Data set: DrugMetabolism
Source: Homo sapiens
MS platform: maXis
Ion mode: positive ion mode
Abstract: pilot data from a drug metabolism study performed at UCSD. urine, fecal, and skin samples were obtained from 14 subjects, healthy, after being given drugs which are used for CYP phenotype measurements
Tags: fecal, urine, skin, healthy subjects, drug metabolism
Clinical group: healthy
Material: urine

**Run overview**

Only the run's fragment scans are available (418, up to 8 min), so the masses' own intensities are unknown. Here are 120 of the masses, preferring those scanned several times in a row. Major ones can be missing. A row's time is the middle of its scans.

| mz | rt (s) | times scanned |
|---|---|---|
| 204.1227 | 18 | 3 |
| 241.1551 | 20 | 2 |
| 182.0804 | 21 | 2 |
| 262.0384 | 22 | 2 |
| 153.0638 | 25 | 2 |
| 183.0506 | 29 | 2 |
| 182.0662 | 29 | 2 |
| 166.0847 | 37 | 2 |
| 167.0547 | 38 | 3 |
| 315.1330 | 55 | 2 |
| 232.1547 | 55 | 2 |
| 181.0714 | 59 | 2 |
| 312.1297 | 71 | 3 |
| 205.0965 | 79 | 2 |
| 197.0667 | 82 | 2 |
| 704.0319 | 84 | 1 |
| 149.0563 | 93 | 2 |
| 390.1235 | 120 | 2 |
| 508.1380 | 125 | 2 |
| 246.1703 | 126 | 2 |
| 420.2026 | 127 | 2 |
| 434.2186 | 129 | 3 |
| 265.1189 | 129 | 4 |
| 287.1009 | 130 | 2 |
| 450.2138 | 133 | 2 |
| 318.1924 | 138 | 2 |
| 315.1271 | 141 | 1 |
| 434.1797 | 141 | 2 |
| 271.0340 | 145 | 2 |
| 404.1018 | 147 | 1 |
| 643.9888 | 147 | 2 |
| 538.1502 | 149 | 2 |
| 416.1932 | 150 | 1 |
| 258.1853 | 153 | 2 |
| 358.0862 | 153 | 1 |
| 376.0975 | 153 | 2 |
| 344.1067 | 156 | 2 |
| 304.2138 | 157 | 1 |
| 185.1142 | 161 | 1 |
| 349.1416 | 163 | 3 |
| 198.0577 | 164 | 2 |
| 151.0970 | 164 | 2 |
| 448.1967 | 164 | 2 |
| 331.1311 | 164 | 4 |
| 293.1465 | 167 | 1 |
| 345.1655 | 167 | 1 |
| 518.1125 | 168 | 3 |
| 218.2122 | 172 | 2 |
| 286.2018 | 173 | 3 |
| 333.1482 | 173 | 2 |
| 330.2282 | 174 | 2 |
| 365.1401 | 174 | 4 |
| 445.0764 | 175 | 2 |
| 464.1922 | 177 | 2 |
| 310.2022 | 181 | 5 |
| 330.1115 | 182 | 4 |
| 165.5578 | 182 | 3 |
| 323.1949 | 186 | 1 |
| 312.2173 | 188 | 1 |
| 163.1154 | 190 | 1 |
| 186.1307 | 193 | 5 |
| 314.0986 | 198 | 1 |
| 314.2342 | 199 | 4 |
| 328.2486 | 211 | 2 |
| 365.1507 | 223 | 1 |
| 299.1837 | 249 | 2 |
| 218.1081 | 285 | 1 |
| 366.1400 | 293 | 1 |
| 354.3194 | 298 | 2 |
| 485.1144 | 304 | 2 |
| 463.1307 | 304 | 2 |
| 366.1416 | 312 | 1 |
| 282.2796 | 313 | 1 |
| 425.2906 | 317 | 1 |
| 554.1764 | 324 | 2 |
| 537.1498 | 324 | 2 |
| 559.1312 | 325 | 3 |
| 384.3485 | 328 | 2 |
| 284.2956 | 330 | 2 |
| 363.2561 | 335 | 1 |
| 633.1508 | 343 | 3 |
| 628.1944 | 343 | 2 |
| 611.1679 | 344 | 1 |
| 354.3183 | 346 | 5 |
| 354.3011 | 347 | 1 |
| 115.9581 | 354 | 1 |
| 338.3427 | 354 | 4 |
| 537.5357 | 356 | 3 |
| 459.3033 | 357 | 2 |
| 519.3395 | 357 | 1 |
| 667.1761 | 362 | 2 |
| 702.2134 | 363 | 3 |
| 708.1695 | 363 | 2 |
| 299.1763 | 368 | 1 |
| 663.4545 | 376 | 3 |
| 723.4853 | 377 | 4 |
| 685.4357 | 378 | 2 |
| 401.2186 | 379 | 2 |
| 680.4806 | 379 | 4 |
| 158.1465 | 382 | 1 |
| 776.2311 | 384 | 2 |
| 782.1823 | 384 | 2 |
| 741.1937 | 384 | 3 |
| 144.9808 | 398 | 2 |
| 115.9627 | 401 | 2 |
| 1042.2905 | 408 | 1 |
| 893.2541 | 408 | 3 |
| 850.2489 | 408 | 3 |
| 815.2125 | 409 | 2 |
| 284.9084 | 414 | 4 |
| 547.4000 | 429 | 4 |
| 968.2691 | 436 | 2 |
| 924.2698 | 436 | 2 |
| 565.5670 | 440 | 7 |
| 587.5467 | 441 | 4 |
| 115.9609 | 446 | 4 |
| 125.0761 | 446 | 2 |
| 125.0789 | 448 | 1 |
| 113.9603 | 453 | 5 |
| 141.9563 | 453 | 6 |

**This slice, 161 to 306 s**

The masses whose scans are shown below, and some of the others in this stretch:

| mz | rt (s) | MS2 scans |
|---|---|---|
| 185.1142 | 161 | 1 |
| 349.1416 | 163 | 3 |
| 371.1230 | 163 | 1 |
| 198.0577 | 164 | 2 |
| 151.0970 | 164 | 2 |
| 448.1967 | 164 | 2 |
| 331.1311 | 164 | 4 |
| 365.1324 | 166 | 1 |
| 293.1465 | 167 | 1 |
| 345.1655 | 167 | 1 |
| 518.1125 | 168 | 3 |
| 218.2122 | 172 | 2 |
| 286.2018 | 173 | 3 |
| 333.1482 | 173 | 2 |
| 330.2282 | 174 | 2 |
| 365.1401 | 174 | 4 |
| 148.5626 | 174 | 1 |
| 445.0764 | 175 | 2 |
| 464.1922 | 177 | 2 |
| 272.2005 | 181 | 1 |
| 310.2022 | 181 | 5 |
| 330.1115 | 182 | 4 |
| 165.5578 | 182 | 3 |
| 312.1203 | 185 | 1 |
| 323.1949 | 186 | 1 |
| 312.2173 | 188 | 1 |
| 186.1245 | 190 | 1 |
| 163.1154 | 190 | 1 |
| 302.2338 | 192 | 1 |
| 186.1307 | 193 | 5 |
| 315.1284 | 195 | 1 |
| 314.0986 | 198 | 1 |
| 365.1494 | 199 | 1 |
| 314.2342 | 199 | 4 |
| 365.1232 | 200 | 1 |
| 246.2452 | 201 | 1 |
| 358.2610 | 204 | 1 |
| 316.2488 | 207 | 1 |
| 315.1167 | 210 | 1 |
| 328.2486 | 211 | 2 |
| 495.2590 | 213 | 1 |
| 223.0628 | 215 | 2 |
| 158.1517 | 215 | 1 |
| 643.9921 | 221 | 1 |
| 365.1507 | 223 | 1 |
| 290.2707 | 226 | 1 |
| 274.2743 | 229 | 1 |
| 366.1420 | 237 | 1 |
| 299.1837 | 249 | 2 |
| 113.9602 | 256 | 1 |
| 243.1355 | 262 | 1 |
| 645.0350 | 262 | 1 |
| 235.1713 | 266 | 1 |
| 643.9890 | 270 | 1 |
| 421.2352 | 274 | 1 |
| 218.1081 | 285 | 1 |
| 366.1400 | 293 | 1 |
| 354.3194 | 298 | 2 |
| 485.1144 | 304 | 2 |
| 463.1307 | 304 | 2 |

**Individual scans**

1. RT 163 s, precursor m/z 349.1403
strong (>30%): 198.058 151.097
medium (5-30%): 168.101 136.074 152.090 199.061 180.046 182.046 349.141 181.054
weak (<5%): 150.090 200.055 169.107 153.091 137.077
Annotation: Best ion formula, uncertain: C20H22NaO4+. This ion alone may not settle the call. Much of the strong signal is not assigned to this ion.

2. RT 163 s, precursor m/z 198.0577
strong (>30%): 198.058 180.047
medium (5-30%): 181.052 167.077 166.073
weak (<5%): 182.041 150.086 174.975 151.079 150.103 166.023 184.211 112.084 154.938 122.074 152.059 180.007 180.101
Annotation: Likely formula C9H11NO2S ([M+H]+, ion C9H12NO2S+). A better scan would help confirm this.
Peaks:
- 198.058 C9H12NO2S+ precursor
- 180.047 C9H10NOS+ (H2O lost)

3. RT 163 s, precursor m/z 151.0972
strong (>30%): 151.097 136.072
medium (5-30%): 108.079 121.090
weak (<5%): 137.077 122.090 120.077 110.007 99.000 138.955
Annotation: Best ion formula, uncertain: C7H11N4+.

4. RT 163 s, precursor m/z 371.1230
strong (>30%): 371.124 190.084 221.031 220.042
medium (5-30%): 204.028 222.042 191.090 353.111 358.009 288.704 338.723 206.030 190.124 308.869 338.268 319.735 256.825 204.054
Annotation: Candidate ion formulas, none certain: C12H24N2O9P+ 0.17.

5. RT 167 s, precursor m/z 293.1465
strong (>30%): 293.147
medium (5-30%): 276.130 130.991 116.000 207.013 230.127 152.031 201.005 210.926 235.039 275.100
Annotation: Best ion formula, uncertain: C13H22N2NaO4+. A better scan would help confirm this.

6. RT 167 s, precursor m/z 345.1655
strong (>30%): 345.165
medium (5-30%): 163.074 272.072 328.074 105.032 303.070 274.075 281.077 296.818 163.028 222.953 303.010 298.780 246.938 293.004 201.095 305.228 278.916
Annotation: Best ion formula, uncertain: C20H25O5+. A better scan would help confirm this.

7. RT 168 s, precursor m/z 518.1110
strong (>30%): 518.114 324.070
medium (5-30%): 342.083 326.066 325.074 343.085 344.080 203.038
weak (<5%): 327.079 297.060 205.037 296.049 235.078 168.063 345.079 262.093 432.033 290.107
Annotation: Likely formula C24H21ClFN3O7 ([M+H]+, ion C24H22ClFN3O7+). Likely class: Benzodiazepines.
Possible structures for C24H21ClFN3O7 [M+H]+ (probability):
- 1-hydroxymidazolam beta-glucuronide, O=C(O)C1OC(OCc2ncc3n2-c2ccc(Cl)cc2C(c2ccccc2F)=NC3)C(O)C(O)C1O: 42%
- O=C(O)C1OC(OCc2cnc3n2-c2ccc(Cl)cc2C(c2ccccc2F)=NC3)C(O)C(O)C1O: 8%
- 4-hydroxymidazolam beta-glucuronide, Cc1ncc2n1-c1ccc(Cl)cc1C(c1ccccc1F)=NC2OC1OC(C(=O)O)C(O)C(O)C1O: 6%
- O=C([O-])C1OC([n+]2cc3n(c2CO)-c2ccc(Cl)cc2C(c2ccccc2F)=NC3)C(O)C(O)C1O (in silico): 5%
- something else: 39%

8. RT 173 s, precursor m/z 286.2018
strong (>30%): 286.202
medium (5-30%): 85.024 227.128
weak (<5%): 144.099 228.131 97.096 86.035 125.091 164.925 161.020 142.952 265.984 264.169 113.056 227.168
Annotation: Ion formula C15H28NO4+; adduct and structure open.

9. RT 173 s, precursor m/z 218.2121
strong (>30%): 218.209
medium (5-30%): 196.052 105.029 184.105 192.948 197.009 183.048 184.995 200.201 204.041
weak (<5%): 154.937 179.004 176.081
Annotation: Best ion formula, uncertain: C12H28NO2+. A better scan would help confirm this.

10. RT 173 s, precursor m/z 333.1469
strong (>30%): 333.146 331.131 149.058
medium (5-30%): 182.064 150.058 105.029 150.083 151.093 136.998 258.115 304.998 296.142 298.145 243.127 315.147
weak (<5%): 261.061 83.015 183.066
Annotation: Candidate ion formulas, none certain: C14H25N2O5S+ 0.09.

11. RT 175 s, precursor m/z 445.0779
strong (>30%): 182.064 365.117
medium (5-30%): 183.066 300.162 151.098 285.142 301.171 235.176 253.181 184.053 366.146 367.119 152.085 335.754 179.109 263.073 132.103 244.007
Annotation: Losses from the precursor: SO3 to 365.117. By mass alone: 132.103 C6H14NO2+.

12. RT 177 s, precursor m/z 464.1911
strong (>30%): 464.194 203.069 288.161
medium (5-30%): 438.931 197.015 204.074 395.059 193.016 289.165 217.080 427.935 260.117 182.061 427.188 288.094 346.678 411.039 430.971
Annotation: Likely formula C23H29NO9 ([M+H]+, ion C23H30NO9+). Likely class: Organooxygen compounds. A better scan would help confirm this.
Peaks:
- 464.194 C23H30NO9+ precursor
- 288.161 C17H22NO3+ (C6H8O6 lost)
- 203.069 C12H11O3+
Possible structures for C23H29NO9 [M+H]+ (probability):
- COc1cc(C=CC=CC(=O)N2CCCCC2)ccc1OC1OC(C(=O)O)C(O)C(O)C1O (in silico): 20%
- something else: 80%

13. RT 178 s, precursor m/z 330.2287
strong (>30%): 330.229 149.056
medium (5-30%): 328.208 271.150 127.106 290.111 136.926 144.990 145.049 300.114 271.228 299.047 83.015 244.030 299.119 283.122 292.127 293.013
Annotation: Ion formula C17H32NO5+; adduct and structure open. A better scan would help confirm this.

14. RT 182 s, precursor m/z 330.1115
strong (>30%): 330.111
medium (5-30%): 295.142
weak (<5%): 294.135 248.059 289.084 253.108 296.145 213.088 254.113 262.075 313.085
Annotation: Best ion formula, uncertain: C16H17ClN5O+.
Peaks:
- 330.111 C16H17ClN5O+ precursor
- 313.085 C16H14ClN4O+ (NH3 lost)
- 294.135 C16H16N5O+ (HCl lost)
- 289.084 C14H14ClN4O+ (C2H3N lost)
- 262.075 C13H13ClN3O+ (C3H4N2 lost)
- 253.108 C14H13N4O+ (C2H4ClN lost)
- 248.059 C12H11ClN3O+ (C4H6N2 lost)

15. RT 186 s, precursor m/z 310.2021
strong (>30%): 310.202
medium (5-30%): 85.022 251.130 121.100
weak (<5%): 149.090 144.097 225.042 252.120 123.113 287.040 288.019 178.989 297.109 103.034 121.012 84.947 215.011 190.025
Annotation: Ion formula C17H28NO4+; adduct and structure open.

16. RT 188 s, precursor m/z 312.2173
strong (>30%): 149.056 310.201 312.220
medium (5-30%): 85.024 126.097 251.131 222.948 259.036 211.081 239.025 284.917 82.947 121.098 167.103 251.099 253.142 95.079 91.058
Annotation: Best ion formula, uncertain: C17H30NO4+. A better scan would help confirm this. Much of the strong signal is not assigned to this ion.

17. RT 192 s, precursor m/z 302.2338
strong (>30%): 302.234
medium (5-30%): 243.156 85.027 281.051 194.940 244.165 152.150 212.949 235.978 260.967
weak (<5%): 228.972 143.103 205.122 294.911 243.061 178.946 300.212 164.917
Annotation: Best ion formula, uncertain: C16H32NO4+. A better scan would help confirm this.

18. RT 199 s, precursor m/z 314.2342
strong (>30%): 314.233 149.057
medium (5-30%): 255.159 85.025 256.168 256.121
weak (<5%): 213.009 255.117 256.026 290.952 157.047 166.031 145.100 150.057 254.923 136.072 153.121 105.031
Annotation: Ion formula C17H32NO4+; adduct and structure open.

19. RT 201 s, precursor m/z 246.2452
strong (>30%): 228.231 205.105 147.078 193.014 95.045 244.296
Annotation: Ion formula C14H32NO2+; adduct and structure open. A better scan would help confirm this.

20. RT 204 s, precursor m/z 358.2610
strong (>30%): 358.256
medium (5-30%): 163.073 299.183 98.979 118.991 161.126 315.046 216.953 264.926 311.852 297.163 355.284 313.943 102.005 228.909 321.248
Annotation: Best ion formula, uncertain: C19H36NO5+. A better scan would help confirm this.

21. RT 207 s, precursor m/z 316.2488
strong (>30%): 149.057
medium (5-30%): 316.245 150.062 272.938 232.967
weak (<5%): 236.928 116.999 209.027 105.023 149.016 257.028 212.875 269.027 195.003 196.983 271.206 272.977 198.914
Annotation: Ion formula C17H34NO4+; adduct and structure open. Likely class: Fatty Acyls. A better scan would help confirm this.
Peaks:
- 316.245 C17H34NO4+ precursor
- 149.057 C9H9O2+

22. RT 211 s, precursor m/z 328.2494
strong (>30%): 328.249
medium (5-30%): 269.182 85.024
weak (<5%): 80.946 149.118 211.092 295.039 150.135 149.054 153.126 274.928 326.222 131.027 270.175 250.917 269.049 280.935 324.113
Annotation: Ion formula C18H34NO4+; adduct and structure open. A better scan would help confirm this.

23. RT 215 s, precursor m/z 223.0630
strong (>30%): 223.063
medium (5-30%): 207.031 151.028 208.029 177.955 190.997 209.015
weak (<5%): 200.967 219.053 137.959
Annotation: Likely siloxane background ion. A better scan would help confirm this.

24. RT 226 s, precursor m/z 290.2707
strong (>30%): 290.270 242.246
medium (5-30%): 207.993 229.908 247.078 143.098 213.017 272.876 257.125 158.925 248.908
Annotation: Best ion formula, uncertain: C16H36NO3+. A better scan would help confirm this.

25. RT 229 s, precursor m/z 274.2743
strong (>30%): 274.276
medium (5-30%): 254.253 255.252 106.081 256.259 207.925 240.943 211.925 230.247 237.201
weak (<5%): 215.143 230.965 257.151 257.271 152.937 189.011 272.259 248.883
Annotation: Best ion formula, uncertain: C16H36NO2+.

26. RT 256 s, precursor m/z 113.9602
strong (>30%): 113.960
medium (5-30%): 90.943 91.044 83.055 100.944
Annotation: Likely inorganic or metal-containing ion. A better scan would help confirm this.

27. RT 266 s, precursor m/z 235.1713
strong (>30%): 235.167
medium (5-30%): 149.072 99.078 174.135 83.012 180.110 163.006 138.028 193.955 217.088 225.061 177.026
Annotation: Best ion formula, uncertain: C15H23O2+. A better scan would help confirm this.

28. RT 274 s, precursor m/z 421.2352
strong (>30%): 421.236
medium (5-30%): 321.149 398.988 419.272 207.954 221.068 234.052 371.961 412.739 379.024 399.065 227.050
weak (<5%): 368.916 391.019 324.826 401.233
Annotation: Best ion formula, uncertain: C18H39NaO7P+. A better scan would help confirm this.

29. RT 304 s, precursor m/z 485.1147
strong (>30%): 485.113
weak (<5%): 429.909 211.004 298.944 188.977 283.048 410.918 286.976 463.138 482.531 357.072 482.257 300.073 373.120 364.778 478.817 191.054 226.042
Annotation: Ion formula C23H21F3N2NaO3S+; adduct and structure open. This ion alone may not settle the call.

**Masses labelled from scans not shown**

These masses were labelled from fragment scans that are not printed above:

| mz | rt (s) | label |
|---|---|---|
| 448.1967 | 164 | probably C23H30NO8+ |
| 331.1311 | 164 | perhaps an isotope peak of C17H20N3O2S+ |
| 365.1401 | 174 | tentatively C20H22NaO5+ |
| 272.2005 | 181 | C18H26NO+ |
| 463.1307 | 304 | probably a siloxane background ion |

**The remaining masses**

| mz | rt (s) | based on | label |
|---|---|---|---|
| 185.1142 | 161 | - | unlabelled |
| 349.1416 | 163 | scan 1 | tentatively C20H22NaO4+ (the spectrum may be mixed) |
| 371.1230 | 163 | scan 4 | unlabelled |
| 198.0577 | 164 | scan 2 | probably C9H11NO2S [M+H]+ |
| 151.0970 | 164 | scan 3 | tentatively C7H11N4+ |
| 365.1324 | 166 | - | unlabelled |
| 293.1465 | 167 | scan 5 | tentatively C13H22N2NaO4+ |
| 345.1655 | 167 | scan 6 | tentatively C20H25O5+ |
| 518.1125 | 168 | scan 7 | probably C24H21ClFN3O7 [M+H]+ |
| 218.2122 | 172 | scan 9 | tentatively C12H28NO2+ |
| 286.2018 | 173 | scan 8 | probably C15H28NO4+ |
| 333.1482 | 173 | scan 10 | unlabelled |
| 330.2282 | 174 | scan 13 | probably C17H32NO5+ |
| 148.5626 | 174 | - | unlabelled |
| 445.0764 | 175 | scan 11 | unlabelled |
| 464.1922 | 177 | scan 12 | probably C23H29NO9 [M+H]+ |
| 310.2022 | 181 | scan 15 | probably C17H28NO4+ |
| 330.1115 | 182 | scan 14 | tentatively C16H17ClN5O+ |
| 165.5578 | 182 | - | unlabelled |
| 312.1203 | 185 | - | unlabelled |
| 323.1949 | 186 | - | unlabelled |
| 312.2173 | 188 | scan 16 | tentatively C17H30NO4+ (the spectrum may be mixed) |
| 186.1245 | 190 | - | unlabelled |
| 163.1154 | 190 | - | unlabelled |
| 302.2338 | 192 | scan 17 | tentatively C16H32NO4+ |
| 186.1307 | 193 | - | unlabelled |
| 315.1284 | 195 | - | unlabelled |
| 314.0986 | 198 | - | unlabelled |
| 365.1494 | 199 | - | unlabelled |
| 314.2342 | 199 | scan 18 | probably C17H32NO4+ |
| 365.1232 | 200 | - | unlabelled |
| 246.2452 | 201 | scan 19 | probably C14H32NO2+ |
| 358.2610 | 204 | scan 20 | tentatively C19H36NO5+ |
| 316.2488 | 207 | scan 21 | probably C17H34NO4+ |
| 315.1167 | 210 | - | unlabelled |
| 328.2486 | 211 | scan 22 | probably C18H34NO4+ |
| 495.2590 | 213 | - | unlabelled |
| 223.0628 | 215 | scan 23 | probably a siloxane background ion |
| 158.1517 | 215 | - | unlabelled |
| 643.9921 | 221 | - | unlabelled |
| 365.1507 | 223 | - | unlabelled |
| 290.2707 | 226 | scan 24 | tentatively C16H36NO3+ |
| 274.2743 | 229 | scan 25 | tentatively C16H36NO2+ |
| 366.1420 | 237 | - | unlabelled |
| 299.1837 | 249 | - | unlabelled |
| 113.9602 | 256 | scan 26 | probably an inorganic or metal-containing ion |
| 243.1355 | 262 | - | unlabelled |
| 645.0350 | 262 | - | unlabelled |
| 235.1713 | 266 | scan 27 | tentatively C15H23O2+ |
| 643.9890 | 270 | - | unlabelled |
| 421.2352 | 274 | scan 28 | tentatively C18H39NaO7P+ |
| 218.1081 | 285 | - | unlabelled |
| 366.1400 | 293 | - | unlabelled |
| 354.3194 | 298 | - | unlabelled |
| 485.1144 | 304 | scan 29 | probably C23H21F3N2NaO3S+ |